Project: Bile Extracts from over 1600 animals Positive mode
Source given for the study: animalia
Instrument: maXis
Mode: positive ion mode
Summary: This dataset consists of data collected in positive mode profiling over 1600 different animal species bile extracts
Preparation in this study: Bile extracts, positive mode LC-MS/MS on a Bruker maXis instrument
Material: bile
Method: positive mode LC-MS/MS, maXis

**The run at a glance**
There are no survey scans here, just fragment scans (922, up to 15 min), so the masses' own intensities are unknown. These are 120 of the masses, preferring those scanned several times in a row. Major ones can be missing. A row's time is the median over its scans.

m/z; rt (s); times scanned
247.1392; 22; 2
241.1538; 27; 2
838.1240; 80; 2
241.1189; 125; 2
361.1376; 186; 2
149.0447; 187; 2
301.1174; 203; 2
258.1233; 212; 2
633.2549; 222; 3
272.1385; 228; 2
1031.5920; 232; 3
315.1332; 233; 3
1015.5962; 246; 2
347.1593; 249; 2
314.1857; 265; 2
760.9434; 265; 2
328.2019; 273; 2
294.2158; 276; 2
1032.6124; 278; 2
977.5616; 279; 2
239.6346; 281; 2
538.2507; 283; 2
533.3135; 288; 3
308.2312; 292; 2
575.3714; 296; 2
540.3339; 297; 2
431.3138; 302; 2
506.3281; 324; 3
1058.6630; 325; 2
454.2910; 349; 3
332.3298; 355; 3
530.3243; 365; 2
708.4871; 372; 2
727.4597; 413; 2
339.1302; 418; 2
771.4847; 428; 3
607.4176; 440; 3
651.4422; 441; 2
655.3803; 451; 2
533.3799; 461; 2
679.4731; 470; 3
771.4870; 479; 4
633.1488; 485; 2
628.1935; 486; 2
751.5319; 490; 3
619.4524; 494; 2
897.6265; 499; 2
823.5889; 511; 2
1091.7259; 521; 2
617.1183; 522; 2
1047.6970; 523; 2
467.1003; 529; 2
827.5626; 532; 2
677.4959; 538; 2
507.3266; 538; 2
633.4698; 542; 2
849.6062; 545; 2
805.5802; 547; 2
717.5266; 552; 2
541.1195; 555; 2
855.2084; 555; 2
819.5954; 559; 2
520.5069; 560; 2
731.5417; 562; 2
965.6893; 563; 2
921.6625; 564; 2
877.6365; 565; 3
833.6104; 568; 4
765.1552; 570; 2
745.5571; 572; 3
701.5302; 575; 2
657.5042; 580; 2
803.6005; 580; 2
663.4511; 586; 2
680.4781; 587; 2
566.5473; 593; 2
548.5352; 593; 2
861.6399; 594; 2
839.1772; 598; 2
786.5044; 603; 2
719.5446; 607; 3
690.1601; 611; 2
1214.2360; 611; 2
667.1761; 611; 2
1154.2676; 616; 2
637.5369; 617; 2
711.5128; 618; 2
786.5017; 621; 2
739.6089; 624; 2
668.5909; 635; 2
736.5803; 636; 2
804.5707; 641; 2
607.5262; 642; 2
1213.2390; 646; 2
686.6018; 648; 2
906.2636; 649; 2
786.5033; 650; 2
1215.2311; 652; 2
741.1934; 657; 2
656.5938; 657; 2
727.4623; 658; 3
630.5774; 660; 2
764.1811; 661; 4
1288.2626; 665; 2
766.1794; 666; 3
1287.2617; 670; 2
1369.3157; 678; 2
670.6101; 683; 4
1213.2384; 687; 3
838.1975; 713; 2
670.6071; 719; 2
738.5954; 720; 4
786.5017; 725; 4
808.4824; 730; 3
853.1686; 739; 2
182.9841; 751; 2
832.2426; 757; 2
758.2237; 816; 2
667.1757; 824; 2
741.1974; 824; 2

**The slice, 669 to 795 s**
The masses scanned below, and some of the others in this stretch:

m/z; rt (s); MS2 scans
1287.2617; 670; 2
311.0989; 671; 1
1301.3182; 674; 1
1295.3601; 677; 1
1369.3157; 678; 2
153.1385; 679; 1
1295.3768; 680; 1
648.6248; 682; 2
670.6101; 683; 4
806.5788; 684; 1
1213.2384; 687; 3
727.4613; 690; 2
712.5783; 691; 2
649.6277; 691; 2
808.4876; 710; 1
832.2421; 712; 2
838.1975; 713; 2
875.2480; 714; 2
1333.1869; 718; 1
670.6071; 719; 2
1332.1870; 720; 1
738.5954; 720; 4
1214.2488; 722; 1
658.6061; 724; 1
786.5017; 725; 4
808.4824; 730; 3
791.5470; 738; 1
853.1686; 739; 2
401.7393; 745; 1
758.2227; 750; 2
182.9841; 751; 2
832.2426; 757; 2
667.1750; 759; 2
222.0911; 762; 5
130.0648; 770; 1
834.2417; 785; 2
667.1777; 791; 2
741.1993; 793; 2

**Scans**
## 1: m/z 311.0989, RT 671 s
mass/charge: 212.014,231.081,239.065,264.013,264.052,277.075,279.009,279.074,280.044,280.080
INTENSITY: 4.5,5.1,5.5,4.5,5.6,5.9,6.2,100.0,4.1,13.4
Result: [M+H]+ of C15H13F3N2O2; best candidate, uncertain: COC(=O)c1cccnc1Nc1cccc(C(F)(F)F)c1C.
Ranked candidates for C15H13F3N2O2 [M+H]+: 0.52 COC(=O)c1cccnc1Nc1cccc(C(F)(F)F)c1C | 0.48 something else
Annotated peaks: m/z 279.074 C14H10F3N2O+ (CH4O lost) | m/z 231.081 C14H12FO2+ (CH2F2N2 lost)

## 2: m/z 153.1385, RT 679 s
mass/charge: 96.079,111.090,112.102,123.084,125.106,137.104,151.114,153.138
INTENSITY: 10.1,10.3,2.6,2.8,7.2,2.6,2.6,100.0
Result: Composition C9H17N2+; not identified further. A better scan would help confirm this.

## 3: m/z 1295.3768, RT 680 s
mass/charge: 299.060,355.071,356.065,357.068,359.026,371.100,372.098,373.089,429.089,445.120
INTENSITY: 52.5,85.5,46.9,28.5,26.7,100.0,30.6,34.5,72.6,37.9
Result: Reads as siloxane background ion.

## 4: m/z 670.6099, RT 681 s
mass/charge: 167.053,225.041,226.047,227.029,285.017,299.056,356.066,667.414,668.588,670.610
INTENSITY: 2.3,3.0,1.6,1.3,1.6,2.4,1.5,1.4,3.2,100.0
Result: Composition C42H81NNaO3+; not identified further. Another ion of the same compound would help confirm this.

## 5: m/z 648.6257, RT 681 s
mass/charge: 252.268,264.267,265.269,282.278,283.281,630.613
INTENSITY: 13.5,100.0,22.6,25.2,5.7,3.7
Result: Lipid: Cer 18:1;O2/24:1 (C42H81NO3, [M+H]+).
Annotated peaks: m/z 282.278 C18H36NO+ | m/z 264.267 C18H34N+ | m/z 252.268 C17H34N+

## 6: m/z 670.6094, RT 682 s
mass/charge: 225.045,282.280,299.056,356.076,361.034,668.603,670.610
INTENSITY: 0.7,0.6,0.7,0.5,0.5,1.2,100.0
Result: Comes out with scan 5, and together they fit one molecule, C42H81NO3, as [M+H]+ there and [M+Na]+ here. That would make the ion C42H81NNaO3+.

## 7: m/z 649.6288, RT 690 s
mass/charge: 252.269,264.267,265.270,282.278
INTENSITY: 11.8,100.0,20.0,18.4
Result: Tentatively the lipid Cer 42:2;O2 (C42H81NO3, [M+H]+). The selected precursor is its M+1 isotope peak.

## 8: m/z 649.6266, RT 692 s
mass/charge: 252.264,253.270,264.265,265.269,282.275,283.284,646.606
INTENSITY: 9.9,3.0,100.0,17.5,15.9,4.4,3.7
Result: Ion formula probably C42H82NO3+. The selected precursor is its M+1 isotope peak.

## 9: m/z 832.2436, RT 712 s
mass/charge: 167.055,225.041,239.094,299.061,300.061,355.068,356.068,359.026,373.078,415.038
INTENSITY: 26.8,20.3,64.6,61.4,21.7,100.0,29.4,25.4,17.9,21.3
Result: Reads as siloxane background ion.

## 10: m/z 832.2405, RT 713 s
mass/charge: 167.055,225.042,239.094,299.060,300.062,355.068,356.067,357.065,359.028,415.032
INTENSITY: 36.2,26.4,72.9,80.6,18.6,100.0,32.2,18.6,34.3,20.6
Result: Reads as siloxane background ion.

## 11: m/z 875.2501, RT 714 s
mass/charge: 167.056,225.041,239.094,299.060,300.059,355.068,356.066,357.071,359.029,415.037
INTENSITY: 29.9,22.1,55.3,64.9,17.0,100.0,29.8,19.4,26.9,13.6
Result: Reads as siloxane background ion.

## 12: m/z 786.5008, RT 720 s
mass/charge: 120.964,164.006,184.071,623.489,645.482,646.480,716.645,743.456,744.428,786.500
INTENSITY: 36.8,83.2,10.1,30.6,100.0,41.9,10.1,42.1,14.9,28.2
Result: Ion formula probably C43H74NNaO8P+.

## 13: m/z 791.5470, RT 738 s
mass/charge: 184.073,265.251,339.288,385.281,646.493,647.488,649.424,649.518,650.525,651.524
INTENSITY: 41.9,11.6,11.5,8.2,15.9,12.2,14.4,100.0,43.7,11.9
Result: Losses from the precursor: C2H8NO4P to 650.525. Formula: undetermined. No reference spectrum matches.

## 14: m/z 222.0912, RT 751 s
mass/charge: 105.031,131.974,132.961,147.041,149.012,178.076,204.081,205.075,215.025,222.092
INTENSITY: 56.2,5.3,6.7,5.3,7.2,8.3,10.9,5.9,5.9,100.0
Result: Composition C15H12NO+; not identified further. A better scan would help confirm this.

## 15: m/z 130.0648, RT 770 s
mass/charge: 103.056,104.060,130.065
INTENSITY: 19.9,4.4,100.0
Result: Composition C9H8N+; not identified further. A better scan would help confirm this.

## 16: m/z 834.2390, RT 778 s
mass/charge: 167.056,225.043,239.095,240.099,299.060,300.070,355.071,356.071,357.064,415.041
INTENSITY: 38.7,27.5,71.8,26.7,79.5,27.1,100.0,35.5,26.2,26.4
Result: Reads as siloxane background ion.

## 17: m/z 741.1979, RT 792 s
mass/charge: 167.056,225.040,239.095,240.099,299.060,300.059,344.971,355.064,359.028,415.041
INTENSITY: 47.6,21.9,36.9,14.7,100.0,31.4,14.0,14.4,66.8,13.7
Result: Reads as siloxane background ion. A better scan would help confirm this.

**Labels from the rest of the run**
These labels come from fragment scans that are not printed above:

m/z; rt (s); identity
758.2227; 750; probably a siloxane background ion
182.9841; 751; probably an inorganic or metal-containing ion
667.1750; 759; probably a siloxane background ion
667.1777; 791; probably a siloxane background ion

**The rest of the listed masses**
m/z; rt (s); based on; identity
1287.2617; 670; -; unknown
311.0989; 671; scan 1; tentatively COC(=O)c1cccnc1Nc1cccc(C(F)(F)F)c1C, C15H13F3N2O2 [M+H]+
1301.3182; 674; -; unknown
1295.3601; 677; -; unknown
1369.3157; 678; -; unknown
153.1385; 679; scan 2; probably C9H17N2+
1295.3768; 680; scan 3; probably a siloxane background ion
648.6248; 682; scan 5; Cer 18:1;O2/24:1, C42H81NO3 [M+H]+
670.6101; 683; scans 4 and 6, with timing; probably [M+Na]+ of the molecule that gives 648.6248 (Cer 18:1;O2/24:1)
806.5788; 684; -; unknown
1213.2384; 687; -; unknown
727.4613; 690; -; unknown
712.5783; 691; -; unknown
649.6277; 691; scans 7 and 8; perhaps an isotope peak of C42H82NO3+
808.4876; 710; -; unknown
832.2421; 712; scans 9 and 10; probably a siloxane background ion
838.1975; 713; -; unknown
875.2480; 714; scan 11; probably a siloxane background ion
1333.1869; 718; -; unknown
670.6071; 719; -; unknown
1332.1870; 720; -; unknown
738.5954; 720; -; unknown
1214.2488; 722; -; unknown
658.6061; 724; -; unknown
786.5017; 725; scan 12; tentatively C43H74NNaO8P+
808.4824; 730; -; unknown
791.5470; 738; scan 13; unknown
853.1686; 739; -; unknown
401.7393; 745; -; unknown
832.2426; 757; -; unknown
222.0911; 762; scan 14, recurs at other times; probably C15H12NO+ (perhaps background, or a peak's tail)
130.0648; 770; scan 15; probably C9H8N+
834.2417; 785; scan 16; probably a siloxane background ion
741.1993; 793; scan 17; probably a siloxane background ion

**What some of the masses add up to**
- At 682 s, 2 masses probably come from one molecule, Cer 18:1;O2/24:1 (C42H81NO3): 648.6248 [M+H]+ and 670.6101 [M+Na]+.